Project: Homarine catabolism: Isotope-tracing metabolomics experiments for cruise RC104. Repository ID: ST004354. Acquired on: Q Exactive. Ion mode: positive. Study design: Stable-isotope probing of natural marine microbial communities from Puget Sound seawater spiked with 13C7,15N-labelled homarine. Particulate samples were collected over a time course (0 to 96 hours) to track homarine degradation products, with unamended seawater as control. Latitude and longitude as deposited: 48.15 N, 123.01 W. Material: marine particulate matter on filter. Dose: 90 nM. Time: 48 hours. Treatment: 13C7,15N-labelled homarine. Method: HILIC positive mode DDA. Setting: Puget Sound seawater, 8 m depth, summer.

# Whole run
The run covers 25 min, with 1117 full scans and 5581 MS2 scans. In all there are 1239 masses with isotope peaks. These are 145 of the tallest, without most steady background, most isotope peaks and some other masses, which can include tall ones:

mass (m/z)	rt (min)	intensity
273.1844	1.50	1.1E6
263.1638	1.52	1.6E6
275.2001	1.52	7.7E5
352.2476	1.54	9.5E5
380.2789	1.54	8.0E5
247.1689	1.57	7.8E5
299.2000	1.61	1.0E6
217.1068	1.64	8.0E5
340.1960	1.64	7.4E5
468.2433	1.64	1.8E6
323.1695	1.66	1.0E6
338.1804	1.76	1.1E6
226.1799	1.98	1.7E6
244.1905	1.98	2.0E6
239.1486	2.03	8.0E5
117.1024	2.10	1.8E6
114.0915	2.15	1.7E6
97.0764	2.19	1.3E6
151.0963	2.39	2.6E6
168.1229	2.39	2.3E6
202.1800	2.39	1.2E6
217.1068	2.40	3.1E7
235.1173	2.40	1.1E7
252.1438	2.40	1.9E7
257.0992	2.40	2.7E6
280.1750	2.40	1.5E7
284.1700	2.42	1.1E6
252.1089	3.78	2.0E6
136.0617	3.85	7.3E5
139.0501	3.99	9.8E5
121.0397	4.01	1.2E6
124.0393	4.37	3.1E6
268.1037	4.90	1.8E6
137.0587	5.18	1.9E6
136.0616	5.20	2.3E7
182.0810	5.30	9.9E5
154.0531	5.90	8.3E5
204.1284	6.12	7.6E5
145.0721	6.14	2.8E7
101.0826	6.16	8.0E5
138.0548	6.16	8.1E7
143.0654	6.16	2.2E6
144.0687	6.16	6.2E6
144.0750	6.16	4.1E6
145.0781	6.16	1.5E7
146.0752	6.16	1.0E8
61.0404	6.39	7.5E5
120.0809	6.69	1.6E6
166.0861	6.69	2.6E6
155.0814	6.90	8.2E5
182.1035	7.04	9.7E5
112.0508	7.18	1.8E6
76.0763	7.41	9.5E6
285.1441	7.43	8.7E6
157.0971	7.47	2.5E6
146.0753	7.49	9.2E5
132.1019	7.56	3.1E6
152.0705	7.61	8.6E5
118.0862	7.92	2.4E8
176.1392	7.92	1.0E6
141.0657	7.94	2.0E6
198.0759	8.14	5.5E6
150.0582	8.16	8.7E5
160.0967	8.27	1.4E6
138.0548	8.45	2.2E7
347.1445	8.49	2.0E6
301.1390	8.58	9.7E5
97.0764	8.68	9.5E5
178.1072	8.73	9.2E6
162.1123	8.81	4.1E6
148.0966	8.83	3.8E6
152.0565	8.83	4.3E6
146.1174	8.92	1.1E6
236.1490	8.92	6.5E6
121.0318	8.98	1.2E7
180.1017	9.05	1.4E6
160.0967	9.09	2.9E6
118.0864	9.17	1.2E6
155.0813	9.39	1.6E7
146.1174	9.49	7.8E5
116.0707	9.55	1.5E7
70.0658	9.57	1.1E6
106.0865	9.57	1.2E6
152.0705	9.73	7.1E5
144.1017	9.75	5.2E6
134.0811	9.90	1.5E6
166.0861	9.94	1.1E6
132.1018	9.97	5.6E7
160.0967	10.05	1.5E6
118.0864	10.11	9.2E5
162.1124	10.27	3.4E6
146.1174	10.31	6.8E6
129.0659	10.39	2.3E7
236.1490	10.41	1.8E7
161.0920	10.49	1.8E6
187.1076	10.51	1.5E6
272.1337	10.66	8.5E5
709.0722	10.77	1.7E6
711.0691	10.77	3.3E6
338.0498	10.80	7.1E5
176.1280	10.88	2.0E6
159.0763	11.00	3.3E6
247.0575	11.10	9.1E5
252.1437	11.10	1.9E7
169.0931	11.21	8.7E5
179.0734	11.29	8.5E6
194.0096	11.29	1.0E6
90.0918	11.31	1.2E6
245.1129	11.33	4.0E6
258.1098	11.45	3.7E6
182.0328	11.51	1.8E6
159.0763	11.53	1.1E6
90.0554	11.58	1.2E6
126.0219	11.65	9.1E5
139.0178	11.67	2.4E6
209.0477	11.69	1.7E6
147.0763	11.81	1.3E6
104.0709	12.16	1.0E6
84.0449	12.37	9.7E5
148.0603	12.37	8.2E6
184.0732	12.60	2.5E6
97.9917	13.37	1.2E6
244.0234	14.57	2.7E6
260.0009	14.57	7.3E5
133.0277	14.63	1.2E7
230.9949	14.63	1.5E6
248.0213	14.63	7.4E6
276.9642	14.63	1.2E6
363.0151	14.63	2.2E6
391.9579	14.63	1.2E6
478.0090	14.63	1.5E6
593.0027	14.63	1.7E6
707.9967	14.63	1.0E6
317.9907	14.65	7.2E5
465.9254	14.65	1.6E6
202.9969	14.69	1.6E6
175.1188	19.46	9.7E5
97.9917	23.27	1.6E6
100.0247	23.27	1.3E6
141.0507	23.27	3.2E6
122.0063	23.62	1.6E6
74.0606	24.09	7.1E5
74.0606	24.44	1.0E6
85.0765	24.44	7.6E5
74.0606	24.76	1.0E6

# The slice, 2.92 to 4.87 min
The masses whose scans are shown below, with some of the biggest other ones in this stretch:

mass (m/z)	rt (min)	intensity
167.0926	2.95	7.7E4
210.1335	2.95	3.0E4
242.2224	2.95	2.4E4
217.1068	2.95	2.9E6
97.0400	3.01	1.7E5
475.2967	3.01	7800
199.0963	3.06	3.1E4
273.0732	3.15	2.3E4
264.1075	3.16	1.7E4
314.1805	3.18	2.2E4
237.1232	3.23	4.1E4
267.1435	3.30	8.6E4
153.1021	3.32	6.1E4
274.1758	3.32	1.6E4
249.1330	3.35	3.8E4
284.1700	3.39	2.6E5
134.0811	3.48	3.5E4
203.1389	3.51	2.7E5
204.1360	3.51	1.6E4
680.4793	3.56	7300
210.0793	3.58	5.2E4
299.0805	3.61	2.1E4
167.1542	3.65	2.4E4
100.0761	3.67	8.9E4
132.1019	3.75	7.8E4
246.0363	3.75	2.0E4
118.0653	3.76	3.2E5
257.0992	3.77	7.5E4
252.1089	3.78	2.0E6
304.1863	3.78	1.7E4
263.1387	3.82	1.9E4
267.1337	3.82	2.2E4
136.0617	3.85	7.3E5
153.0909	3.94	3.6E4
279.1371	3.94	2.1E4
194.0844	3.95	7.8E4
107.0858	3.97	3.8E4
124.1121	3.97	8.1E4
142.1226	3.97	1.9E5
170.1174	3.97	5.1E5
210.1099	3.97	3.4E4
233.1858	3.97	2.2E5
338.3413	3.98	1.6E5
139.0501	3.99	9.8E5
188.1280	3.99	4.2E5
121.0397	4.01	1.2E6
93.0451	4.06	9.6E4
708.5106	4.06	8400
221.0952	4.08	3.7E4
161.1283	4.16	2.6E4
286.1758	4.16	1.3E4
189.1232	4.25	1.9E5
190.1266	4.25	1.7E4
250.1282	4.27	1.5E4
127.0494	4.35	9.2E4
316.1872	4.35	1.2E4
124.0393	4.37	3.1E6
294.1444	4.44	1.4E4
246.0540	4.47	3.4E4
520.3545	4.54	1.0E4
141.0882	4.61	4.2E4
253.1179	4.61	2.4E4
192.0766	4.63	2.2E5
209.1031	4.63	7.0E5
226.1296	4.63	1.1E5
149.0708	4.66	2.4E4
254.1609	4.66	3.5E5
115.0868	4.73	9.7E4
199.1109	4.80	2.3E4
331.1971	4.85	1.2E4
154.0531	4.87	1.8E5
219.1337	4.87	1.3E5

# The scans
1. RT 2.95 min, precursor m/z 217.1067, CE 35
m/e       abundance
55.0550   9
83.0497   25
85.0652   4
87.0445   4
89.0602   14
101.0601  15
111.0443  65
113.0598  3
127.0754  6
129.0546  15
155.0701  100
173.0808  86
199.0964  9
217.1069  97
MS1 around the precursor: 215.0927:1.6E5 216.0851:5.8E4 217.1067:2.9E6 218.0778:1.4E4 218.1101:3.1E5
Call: Tentatively Lactone G (AA-DEG), O=C1CCCCC(=O)OCCOCCO1 (C10H16O5, [M+H]+). (p = 0.62).
Fragment ions: 217.1069 C10H17O5+ (precursor); 199.0964 C10H15O4+ (H2O lost); 173.0808 C8H13O4+ (C2H4O lost); 155.0701 C8H11O3+ (C2H6O2 lost); 129.0546 C6H9O3+ (C4H8O2 lost); 127.0754 C7H11O2+ (C3H6O3 lost); 111.0443 C6H7O2+; 101.0601 C5H9O2+; 89.0602 C4H9O2+; 83.0497 C5H7O+; 55.0550 C4H7+
Structure candidates for C10H16O5 [M+H]+, most likely first: Lactone G (AA-DEG), O=C1CCCCC(=O)OCCOCCO1 (62%); other (38%)

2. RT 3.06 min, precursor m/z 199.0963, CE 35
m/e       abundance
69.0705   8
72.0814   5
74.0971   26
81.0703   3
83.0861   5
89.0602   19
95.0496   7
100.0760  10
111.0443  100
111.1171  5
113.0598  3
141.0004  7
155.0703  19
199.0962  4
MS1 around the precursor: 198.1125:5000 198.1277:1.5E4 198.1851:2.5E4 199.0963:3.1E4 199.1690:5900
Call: The ion is C10H15O4+. (p = 1.00).
Fragment ions: 199.0962 C10H15O4+ (precursor); 155.0703 C8H11O3+ (C2H4O lost); 111.1171 C8H15+ (C2O4 lost); 111.0443 C6H7O2+ (C4H8O2 lost); 95.0496 C6H7O+; 89.0602 C4H9O2+; 83.0861 C6H11+; 69.0705 C5H9+

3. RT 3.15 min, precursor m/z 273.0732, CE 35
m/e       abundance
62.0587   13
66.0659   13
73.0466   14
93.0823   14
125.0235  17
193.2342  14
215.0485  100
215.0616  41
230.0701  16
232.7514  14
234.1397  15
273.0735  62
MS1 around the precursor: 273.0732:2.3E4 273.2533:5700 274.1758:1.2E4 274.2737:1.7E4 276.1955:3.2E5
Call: The ion is C10H18KO6+. Another ion of the same compound would help confirm this. Much of the strong signal is not assigned to this ion.

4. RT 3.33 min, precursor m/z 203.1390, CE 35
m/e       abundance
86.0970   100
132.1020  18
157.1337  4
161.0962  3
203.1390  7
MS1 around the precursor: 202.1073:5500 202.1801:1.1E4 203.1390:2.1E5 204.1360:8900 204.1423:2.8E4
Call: Ion C9H19N2O3+, likely [M+H]+ of C9H18N2O3; structure open. (p = 0.99). Class: Carboxylic acids and derivatives.
Fragment ions: 203.1390 C9H19N2O3+ (precursor); 132.1020 C6H14NO2+ (C3H5NO lost); 86.0970 C5H12N+
Structure candidates for C9H18N2O3 [M+H]+, most likely first: Ala-Ile, CCC(C)C(NC(=O)C(C)N)C(=O)O (18%); Ala-Leu, CC(C)CC(NC(=O)C(C)N)C(=O)O (4%); other (78%)

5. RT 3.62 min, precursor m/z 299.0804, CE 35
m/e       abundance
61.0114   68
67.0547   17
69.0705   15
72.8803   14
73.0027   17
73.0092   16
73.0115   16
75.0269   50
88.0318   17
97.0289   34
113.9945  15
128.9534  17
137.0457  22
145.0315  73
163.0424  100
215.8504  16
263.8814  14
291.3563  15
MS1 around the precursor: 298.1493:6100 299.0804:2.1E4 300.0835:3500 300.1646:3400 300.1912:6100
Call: [M+H]+ of C11H14N4O4S, probably 5'-Methylthioinosine, CSCC1OC(n2cnc3c(=O)[nH]cnc32)C(O)C1O. (p = 0.72). Class: 5'-deoxyribonucleosides.
Fragment ions: 163.0424 C6H11O3S+ (piece *C1OC(CSC)C(O)C1O); 145.0315 C6H9O2S+; 137.0457 C5H5N4O+ (piece *n1cnc2c(=O)[nH]cnc21); 97.0289 C5H5O2+; 88.0318 C7H4+•; 75.0269 C3H7S+; 73.0115 C3H5S+; 69.0705 C5H9+; 67.0547 C5H7+; 61.0114 C2H5S+
Structure candidates for C11H14N4O4S [M+H]+, most likely first: 5'-Methylthioinosine, CSCC1OC(n2cnc3c(=O)[nH]cnc32)C(O)C1O (72%); other (28%)

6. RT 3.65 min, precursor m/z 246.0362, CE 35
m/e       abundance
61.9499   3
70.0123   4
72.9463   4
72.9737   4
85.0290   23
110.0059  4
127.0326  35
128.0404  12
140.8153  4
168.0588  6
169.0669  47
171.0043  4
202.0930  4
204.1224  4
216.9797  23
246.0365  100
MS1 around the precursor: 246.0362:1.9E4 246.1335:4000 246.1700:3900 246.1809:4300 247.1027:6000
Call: Small ions: 85.0290 C4H5O2+. Formula candidates: C8H12N3O2S2+, score 0.10. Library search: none.

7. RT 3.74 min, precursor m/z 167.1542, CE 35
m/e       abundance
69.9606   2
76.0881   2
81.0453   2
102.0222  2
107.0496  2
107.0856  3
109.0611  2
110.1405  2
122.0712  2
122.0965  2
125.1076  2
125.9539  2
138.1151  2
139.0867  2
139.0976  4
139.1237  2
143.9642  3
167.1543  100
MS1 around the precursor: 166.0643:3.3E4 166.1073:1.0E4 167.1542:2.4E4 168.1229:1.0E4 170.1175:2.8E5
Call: Best ion formula, uncertain: C10H19N2+. A better scan would help confirm this.

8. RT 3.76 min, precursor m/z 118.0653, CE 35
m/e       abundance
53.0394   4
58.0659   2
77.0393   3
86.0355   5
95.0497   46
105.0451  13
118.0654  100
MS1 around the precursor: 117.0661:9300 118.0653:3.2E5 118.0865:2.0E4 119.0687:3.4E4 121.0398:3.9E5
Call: Best ion formula, uncertain: C8H8N+.

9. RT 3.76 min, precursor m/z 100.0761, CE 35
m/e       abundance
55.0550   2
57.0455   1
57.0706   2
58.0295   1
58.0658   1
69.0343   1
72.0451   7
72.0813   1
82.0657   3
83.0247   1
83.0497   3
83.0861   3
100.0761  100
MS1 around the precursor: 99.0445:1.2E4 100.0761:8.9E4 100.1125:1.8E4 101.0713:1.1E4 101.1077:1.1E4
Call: Ion C5H10NO+, likely [M+H]+ of C5H9NO; structure open. (p = 0.88).
Fragment ions: 100.0761 C5H10NO+ (precursor); 83.0497 C5H7O+ (NH3 lost); 82.0657 C5H8N+ (H2O lost); 72.0813 C4H10N+ (CO lost); 72.0451 C3H6NO+ (C2H4 lost); 69.0343 C4H5O+ (CH5N lost); 58.0658 C3H8N+ (C2H2O lost); 58.0295 C2H4NO+ (C3H6 lost); 57.0706 C4H9+ (HNCO lost); 55.0550 C4H7+ (CH3NO lost)
Structure candidates for C5H9NO [M+H]+, most likely first: Butyl isocyanate, CCCCN=C=O (17%); 4-ethylazetidin-2-one, CCC1CC(=O)N1 (7%); other (76%)

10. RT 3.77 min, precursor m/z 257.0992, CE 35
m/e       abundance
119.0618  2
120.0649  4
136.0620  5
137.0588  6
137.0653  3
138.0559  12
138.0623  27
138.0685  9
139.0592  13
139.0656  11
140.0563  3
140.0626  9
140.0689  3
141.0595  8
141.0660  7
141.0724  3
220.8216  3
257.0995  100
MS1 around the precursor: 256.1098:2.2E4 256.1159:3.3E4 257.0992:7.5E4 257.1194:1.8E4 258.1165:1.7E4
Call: The ion is C10H18NaO6+. Another ion of the same compound would help confirm this.

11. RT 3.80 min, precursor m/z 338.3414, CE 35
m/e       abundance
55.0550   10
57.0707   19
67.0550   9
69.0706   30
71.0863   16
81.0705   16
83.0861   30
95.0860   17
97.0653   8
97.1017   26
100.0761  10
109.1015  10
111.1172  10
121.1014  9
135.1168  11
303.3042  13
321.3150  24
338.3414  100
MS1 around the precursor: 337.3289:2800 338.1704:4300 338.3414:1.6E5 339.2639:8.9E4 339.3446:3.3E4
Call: Likely the lipid FA 22:1 amide (C22H43NO, [M+H]+). (p = 0.85).
Fragment ions: 338.3414 C22H44NO+ (precursor); 321.3150 C22H41O+ (NH3 lost); 135.1168 C10H15+; 121.1014 C9H13+; 111.1172 C8H15+; 109.1015 C8H13+; 100.0761 C5H10NO+; 97.1017 C7H13+; 97.0653 C6H9O+; 95.0860 C7H11+; 83.0861 C6H11+; 81.0705 C6H9+; 71.0863 C5H11+; 69.0706 C5H9+; 67.0550 C5H7+; 57.0707 C4H9+; 55.0550 C4H7+

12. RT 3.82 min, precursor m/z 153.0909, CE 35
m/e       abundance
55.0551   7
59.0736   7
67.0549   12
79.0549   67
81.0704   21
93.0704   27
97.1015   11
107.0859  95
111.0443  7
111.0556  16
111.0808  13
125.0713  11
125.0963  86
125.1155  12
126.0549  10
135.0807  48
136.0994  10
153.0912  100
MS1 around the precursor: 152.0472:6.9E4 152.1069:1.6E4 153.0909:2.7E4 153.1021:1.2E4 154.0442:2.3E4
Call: The ion is C9H13O2+. (p = 1.00).
Fragment ions: 153.0912 C9H13O2+ (precursor); 135.0807 C9H11O+ (H2O lost); 125.0963 C8H13O+ (CO lost); 111.0808 C7H11O+ (C2H2O lost); 111.0443 C6H7O2+ (C3H6 lost); 107.0859 C8H11+ (CH2O2 lost); 97.1015 C7H13+ (C2O2 lost); 93.0704 C7H9+ (C2H4O2 lost); 81.0704 C6H9+ (C3H4O2 lost); 79.0549 C6H7+ (C3H6O2 lost); 67.0549 C5H7+ (C4H6O2 lost); 55.0551 C4H7+ (C5H6O2 lost)

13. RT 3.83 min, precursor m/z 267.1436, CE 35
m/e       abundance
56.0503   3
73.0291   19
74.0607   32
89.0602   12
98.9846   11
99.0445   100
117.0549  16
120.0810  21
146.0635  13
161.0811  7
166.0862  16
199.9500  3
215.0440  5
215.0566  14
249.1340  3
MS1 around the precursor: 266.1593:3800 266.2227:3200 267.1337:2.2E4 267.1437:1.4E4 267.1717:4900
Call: Small ions: 161.0811 C7H13O4+, 120.0810 C8H10N+, 117.0549 C5H9O3+, 99.0445 C5H7O2+, 89.0602 C4H9O2+, 74.0607 C3H8NO+, 73.0291 C3H5O2+. Commonly read as 120.0810 (phenylalanine immonium), though other structures fit. Formula: undetermined. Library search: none. The spectrum may be mixed.

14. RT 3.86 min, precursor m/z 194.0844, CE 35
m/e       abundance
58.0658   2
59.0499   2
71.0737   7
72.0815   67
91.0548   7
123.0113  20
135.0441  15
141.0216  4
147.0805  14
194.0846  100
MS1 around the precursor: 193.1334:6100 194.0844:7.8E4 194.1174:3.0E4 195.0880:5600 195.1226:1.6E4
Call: Best ion formula, uncertain: C7H16NO3S+. (p = 0.77).
Fragment ions: 194.0846 C7H16NO3S+ (precursor); 123.0113 C3H7O3S+ (C4H9N lost); 91.0548 C7H7+; 72.0815 C4H10N+

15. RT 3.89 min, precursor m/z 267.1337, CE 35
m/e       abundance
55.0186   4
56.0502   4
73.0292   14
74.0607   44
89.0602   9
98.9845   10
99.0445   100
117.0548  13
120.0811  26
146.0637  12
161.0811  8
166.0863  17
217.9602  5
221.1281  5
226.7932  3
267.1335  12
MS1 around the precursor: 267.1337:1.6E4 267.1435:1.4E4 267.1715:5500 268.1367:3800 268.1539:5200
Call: [M+H]+ of C13H18N2O4; a weak lead is H-Thr-Phe-OH, CC(O)C(N)C(=O)NC(Cc1ccccc1)C(=O)O or something close to it. (p = 0.51) Class: Carboxylic acids and derivatives. The spectrum may be mixed.
Fragment ions: 267.1335 C13H19N2O4+ (precursor); 221.1281 C12H17N2O2+ (CH2O2 lost); 166.0863 C9H12NO2+; 161.0811 C7H13O4+; 120.0811 C8H10N+; 117.0548 C5H9O3+; 99.0445 C5H7O2+; 89.0602 C4H9O2+; 74.0607 C3H8NO+; 73.0292 C3H5O2+; 56.0502 C3H6N+
Structure candidates for C13H18N2O4 [M+H]+, most likely first: H-Thr-Phe-OH, CC(O)C(N)C(=O)NC(Cc1ccccc1)C(=O)O (10%); other (90%)

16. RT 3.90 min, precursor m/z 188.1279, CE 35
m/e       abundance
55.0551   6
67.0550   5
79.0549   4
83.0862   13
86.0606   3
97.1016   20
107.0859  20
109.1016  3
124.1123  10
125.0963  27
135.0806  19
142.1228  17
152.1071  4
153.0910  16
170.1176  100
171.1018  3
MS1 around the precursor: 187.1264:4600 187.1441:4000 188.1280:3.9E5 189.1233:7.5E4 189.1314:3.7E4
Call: Tentatively 9-amino-9-oxononanoic acid, NC(=O)CCCCCCCC(=O)O (C9H17NO3, [M+H]+). (p = 0.53). Class: Fatty Acyls.
Fragment ions: 170.1176 C9H16NO2+ (H2O lost); 153.0910 C9H13O2+ (H2O + NH3 lost); 142.1228 C8H16NO+ (CH2O2 lost); 135.0806 C9H11O+ (2 H2O + NH3 lost); 125.0963 C8H13O+ (CH5NO2 lost); 124.1123 C8H14N+ (CH2O2 + H2O lost); 107.0859 C8H11+; 97.1016 C7H13+ (C2H5NO3 lost); 83.0862 C6H11+; 79.0549 C6H7+; 67.0550 C5H7+; 55.0551 C4H7+
Structure candidates for C9H17NO3 [M+H]+, most likely first: 9-amino-9-oxononanoic acid, NC(=O)CCCCCCCC(=O)O (53%); 8-amino-7-oxononanoic acid, CC(N)C(=O)CCCCCC(=O)O (7%); 8-amino-2-methyl-8-oxooctanoic acid, CC(CCCCCC(N)=O)C(=O)O (5%); other (35%)

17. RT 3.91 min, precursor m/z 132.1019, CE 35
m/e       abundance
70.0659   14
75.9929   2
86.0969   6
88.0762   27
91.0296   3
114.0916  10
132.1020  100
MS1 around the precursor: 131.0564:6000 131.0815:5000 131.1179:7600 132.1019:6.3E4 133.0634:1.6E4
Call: Likely 4-(2-Hydroxyethyl)morpholine, OCCN1CCOCC1 or a close isomer (C6H13NO2, [M+H]+). (p = 0.72).
Fragment ions: 132.1020 C6H14NO2+ (precursor); 114.0916 C6H12NO+ (H2O lost); 88.0762 C4H10NO+ (C2H4O lost); 86.0969 C5H12N+ (CH2O2 lost); 70.0659 C4H8N+ (C2H6O2 lost)
Structure candidates for C6H13NO2 [M+H]+, most likely first: 4-(2-Hydroxyethyl)morpholine, OCCN1CCOCC1 (38%); other (62%)

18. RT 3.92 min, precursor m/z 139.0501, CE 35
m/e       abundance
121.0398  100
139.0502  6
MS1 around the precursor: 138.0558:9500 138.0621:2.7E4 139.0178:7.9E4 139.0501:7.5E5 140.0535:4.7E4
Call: [M+H]+ of C6H6N2O2, probably Urocanic acid, O=C(O)C=Cc1cnc[nH]1. (p = 0.70).
Fragment ions: 139.0502 C6H7N2O2+ (precursor); 121.0398 C6H5N2O+ (H2O lost)
Structure candidates for C6H6N2O2 [M+H]+, most likely first: Urocanic acid, O=C(O)C=Cc1cnc[nH]1 (70%); other (30%)

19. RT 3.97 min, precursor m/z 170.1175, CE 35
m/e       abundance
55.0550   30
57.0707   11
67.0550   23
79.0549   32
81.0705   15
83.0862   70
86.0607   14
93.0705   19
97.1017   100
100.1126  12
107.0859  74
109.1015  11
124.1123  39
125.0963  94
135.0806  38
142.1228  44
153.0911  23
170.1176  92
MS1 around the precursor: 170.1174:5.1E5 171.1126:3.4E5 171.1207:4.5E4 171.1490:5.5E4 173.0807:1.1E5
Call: Comes out with scan 16, and together they fit one molecule, C9H17NO3, as [M+H]+ there and [M+H-H2O]+ here. So this ion is probably C9H16NO2+.
Fragment ions: 170.1176 C9H16NO2+ (precursor); 153.0911 C9H13O2+ (NH3 lost); 142.1228 C8H16NO+ (CO lost); 135.0806 C9H11O+ (H2O + NH3 lost); 125.0963 C8H13O+ (CH3NO lost); 124.1123 C8H14N+ (CH2O2 lost); 109.1015 C8H13+ (CH3NO2 lost); 107.0859 C8H11+ (CH5NO2 lost); 100.1126 C6H14N+ (C3H2O2 lost); 97.1017 C7H13+ (C2H3NO2 lost); 93.0705 C7H9+ (C2H7NO2 lost); 86.0607 C4H8NO+ (C5H8O lost); 83.0862 C6H11+ (C3H5NO2 lost); 81.0705 C6H9+ (C3H7NO2 lost); 79.0549 C6H7+ (C3H9NO2 lost); 67.0550 C5H7+; 57.0707 C4H9+; 55.0550 C4H7+
Structure candidates for C9H17NO3 [M+H-H2O]+, most likely first: 9-amino-9-oxononanoic acid, NC(=O)CCCCCCCC(=O)O (10%); other (90%)

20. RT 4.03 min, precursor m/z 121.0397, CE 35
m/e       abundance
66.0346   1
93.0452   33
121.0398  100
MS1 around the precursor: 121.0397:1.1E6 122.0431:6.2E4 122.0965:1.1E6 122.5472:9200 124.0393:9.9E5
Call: Appears at about the same time as scan 18, and together they fit one molecule, C6H6N2O2, as [M+H]+ there and [M+H-H2O]+ here. That would make the ion C6H5N2O+.
Fragment ions: 121.0398 C6H5N2O+ (precursor); 93.0452 C5H5N2+ (CO lost); 66.0346 C4H4N+ (C2HNO lost)
Structure candidates for C6H4N2O [M+H]+, most likely first: 2-formylpyrrole-1-carbonitrile, N#Cn1cccc1C=O (4%); pyrrolo[1,2-a]imidazol-5-one, O=C1C=Cc2nccn21 (4%); 5-formyl-1H-pyrrole-2-carbonitrile, N#Cc1ccc(C=O)[nH]1 (4%); other (88%)

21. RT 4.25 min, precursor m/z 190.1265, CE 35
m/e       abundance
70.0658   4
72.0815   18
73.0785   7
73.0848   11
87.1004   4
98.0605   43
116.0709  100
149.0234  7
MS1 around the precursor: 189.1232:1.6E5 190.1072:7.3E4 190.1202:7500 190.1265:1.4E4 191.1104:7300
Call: Ion C8H17N2O3+, likely [M+H]+ of C8H16N2O3; structure open. The selected precursor is its M+1 isotope peak. (p = 0.86) The spectrum may be mixed.

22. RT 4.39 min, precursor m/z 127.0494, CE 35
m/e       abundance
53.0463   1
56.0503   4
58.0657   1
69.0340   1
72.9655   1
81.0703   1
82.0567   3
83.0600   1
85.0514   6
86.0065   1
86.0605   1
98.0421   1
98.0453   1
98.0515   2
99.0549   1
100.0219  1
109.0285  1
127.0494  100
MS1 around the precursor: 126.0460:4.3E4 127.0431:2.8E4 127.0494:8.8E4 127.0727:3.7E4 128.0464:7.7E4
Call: Small ions: 69.0340 C4H5O+, 58.0657 C3H8N+. Formula: undetermined. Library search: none. The spectrum may be mixed.

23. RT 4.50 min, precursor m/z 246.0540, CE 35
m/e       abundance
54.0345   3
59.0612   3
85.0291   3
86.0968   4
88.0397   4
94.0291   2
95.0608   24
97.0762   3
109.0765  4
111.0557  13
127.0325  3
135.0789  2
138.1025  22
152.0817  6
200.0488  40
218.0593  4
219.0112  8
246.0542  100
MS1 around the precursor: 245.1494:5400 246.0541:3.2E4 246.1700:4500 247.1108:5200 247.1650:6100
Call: Best ion formula, uncertain: C8H12N3O4S+. (p = 0.51).
Fragment ions: 246.0542 C8H12N3O4S+ (precursor); 218.0593 C7H12N3O3S+ (CO lost); 200.0488 C7H10N3O2S+ (CH2O2 lost); 152.0817 C7H10N3O+ (CH2O3S lost); 138.1025 C7H12N3+; 127.0325 C5H7N2S+; 111.0557 C5H7N2O+; 109.0765 C6H9N2+; 97.0762 C5H9N2+; 95.0608 C5H7N2+; 94.0291 C5H4NO+; 88.0397 C3H6NO2+; 86.0968 C5H12N+; 85.0291 C4H5O2+; 59.0612 C2H7N2+; 54.0345 C3H4N+

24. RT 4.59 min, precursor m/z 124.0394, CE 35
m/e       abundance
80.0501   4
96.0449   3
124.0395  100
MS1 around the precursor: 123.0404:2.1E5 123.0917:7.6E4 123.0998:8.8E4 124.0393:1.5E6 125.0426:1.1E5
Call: Ion C6H6NO2+, likely [M+H]+ of C6H5NO2; structure open. (p = 0.98). Class: Pyridines and derivatives.
Fragment ions: 124.0395 C6H6NO2+ (precursor); 96.0449 C5H6NO+ (CO lost); 80.0501 C5H6N+ (CO2 lost)
Structure candidates for C6H5NO2 [M+H]+, most likely first: nicotinic acid, O=C(O)c1cccnc1 (32%); Isonicotinic acid, O=C(O)c1ccncc1 (18%); other (50%)

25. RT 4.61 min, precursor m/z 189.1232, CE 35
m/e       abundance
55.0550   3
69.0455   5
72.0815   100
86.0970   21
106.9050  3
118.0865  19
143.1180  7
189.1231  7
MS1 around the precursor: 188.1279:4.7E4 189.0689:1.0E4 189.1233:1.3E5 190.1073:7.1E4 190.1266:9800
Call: Ion C8H17N2O3+, likely [M+H]+ of C8H16N2O3; structure open. (p = 0.93). Class: Carboxylic acids and derivatives.
Fragment ions: 189.1231 C8H17N2O3+ (precursor); 143.1180 C7H15N2O+ (CH2O2 lost); 118.0865 C5H12NO2+ (C3H5NO lost); 86.0970 C5H12N+; 72.0815 C4H10N+; 69.0455 C3H5N2+

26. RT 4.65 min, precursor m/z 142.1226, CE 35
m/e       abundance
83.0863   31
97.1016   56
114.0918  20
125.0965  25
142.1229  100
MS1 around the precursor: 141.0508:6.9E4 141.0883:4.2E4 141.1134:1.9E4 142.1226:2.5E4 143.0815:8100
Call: This mass peaks at the same time as that of scan 16, whose fragments include this mass, so it may be a piece formed before the scan. Going by this scan only: Ion C8H16NO+, likely [M+H]+ of C8H15NO; structure open. (p = 0.90).
Fragment ions: 142.1229 C8H16NO+ (precursor); 125.0965 C8H13O+ (NH3 lost); 114.0918 C6H12NO+ (C2H4 lost); 97.1016 C7H13+ (CH3NO lost); 83.0863 C6H11+ (C2H5NO lost)
Structure candidates for C8H15NO [M+H]+, most likely first: 1,2-dimethylcyclopentane-1-carboxamide, CC1CCCC1(C)C(N)=O (15%); 2,4-dimethylhex-3-enamide, CCC(C)=CC(C)C(N)=O (9%); other (76%)

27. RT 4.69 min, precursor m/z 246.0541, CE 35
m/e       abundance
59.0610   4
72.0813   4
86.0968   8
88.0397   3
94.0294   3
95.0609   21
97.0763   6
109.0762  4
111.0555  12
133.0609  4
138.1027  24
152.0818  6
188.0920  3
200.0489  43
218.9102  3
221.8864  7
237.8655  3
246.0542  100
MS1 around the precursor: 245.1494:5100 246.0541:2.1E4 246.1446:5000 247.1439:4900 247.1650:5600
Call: Best ion formula, uncertain: C8H12N3O4S+. (p = 0.51).
Fragment ions: 246.0542 C8H12N3O4S+ (precursor); 200.0489 C7H10N3O2S+ (CH2O2 lost); 152.0818 C7H10N3O+ (CH2O3S lost); 138.1027 C7H12N3+; 133.0609 C4H9N2O3+; 111.0555 C5H7N2O+; 109.0762 C6H9N2+; 97.0763 C5H9N2+; 95.0609 C5H7N2+; 94.0294 C5H4NO+; 88.0397 C3H6NO2+; 86.0968 C5H12N+; 72.0813 C4H10N+; 59.0610 C2H7N2+

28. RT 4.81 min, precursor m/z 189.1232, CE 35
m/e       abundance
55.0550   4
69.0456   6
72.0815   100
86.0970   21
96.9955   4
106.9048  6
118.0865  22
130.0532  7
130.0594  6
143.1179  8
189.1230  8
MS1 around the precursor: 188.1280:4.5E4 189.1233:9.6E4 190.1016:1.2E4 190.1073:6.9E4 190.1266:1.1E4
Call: Ion C8H17N2O3+, likely [M+H]+ of C8H16N2O3; structure open. (p = 0.93). Class: Carboxylic acids and derivatives.
Fragment ions: 189.1230 C8H17N2O3+ (precursor); 143.1179 C7H15N2O+ (CH2O2 lost); 118.0865 C5H12NO2+ (C3H5NO lost); 86.0970 C5H12N+; 72.0815 C4H10N+; 69.0456 C3H5N2+

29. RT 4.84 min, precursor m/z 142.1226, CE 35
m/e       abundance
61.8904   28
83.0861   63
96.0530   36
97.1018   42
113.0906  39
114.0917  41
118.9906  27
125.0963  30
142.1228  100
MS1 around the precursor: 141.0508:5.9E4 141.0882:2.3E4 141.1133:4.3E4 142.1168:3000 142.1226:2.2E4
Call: This mass peaks at the same time as that of scan 16, whose fragments include this mass, so it may be a piece broken off in the ion source. From this scan alone: The ion is C8H16NO+. (p = 0.95).
Fragment ions: 142.1228 C8H16NO+ (precursor); 125.0963 C8H13O+ (NH3 lost); 114.0917 C6H12NO+ (C2H4 lost); 97.1018 C7H13+ (CH3NO lost); 83.0861 C6H11+ (C2H5NO lost)
Structure candidates for C8H15NO [M+H]+, most likely first: 3,4,5,5-tetramethylpyrrolidin-2-one, CC1C(=O)NC(C)(C)C1C (9%); 5-ethyl-4,5-dimethylpyrrolidin-2-one, CCC1(C)NC(=O)CC1C (5%); other (86%)

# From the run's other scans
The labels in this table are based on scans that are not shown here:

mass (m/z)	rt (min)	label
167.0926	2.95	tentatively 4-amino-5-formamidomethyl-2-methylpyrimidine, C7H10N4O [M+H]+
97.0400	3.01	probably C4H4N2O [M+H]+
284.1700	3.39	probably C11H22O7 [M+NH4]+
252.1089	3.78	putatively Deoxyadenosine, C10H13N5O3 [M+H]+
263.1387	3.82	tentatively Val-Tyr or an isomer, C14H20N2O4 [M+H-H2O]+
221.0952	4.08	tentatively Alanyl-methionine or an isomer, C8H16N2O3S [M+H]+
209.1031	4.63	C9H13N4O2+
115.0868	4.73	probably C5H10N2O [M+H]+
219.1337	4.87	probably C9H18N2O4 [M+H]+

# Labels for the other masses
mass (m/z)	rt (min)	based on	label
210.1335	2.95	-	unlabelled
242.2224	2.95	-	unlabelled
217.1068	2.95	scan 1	tentatively Lactone G (AA-DEG), C10H16O5 [M+H]+, usually a lab contaminant
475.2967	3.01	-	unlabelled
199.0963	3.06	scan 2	C10H15O4+
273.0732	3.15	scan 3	probably C10H18KO6+ (the spectrum may be mixed)
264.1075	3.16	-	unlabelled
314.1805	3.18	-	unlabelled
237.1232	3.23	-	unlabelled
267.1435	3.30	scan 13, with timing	probably [M+H]+ of the molecule that gives 284.1700 (C11H22O7)
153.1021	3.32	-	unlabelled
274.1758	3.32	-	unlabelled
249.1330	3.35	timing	probably [M+H-H2O]+ of the molecule that gives 284.1700 (C11H22O7)
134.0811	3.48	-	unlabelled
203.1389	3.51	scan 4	probably C9H18N2O3 [M+H]+
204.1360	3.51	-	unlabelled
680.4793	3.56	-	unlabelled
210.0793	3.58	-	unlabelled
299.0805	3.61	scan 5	likely 5'-Methylthioinosine, C11H14N4O4S [M+H]+
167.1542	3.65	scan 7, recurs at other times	tentatively C10H19N2+ (perhaps background, or a peak's tail)
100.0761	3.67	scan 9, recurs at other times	probably C5H9NO [M+H]+ (perhaps background, or a peak's tail)
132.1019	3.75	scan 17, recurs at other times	likely 4-(2-Hydroxyethyl)morpholine or an isomer, C6H13NO2 [M+H]+, usually a lab contaminant (perhaps background, or a peak's tail)
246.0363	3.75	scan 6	unlabelled
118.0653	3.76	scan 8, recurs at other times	tentatively C8H8N+ (perhaps background, or a peak's tail)
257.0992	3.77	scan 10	probably C10H18NaO6+
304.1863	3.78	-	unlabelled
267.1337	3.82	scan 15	tentatively H-Thr-Phe-OH or an isomer, C13H18N2O4 [M+H]+ (the spectrum may be mixed)
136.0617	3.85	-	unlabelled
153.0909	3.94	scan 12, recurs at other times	C9H13O2+ (perhaps background, or a peak's tail)
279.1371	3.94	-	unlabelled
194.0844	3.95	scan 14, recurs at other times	tentatively C7H16NO3S+ (perhaps background, or a peak's tail)
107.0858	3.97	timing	probably an in-source fragment of the molecule that gives 188.1280 (tentatively 9-amino-9-oxononanoic acid)
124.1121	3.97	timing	probably an in-source fragment of the molecule that gives 188.1280 (tentatively 9-amino-9-oxononanoic acid)
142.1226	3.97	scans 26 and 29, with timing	C8H16NO+, probably an in-source fragment of the molecule that gives 188.1280 (tentatively 9-amino-9-oxononanoic acid)
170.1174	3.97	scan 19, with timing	probably [M+H-H2O]+ of the molecule that gives 188.1280 (tentatively 9-amino-9-oxononanoic acid)
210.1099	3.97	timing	probably [M+Na]+ of the molecule that gives 188.1280 (tentatively 9-amino-9-oxononanoic acid)
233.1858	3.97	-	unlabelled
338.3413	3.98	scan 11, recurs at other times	likely FA 22:1 amide, C22H43NO [M+H]+, usually a lab contaminant (perhaps background, or a peak's tail)
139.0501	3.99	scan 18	likely Urocanic acid, C6H6N2O2 [M+H]+
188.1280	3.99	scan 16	tentatively 9-amino-9-oxononanoic acid, C9H17NO3 [M+H]+
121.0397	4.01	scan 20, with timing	probably [M+H-H2O]+ of the molecule that gives 139.0501 (likely Urocanic acid)
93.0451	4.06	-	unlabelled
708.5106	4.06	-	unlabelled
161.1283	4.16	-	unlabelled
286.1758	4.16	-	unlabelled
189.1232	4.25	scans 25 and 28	probably C8H16N2O3 [M+H]+
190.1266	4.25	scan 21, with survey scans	probably an isotope peak of 189.1232
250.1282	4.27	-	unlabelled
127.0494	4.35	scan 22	unlabelled
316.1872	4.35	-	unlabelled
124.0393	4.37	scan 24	probably C6H5NO2 [M+H]+
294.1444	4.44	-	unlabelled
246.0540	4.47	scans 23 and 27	tentatively C8H12N3O4S+
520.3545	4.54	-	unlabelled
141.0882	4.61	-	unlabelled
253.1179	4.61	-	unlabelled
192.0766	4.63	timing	probably [M+H-NH3]+ of the molecule that gives 209.1031 (C9H12N4O2)
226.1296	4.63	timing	probably [M+NH4]+ of the molecule that gives 209.1031 (C9H12N4O2)
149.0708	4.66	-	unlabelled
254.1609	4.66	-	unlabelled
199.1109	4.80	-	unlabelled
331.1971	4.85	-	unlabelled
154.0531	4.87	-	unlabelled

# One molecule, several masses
- At 3.39 min, 3 masses probably come from one molecule, C11H22O7: 284.1700 [M+NH4]+, 267.1435 [M+H]+ and 249.1330 [M+H-H2O]+.
- At 3.99 min, 2 masses probably come from one molecule, likely Urocanic acid (C6H6N2O2): 139.0501 [M+H]+ and 121.0397 [M+H-H2O]+.
- At 3.99 min, 6 masses probably come from one molecule, tentatively 9-amino-9-oxononanoic acid (C9H17NO3): 188.1280 [M+H]+, 210.1099 [M+Na]+, 170.1174 [M+H-H2O]+, 107.0858 fragment, 124.1121 fragment and 142.1226 fragment.
- At 4.63 min, 3 masses probably come from one molecule, C9H12N4O2: 209.1031 [M+H]+, 226.1296 [M+NH4]+ and 192.0766 [M+H-NH3]+.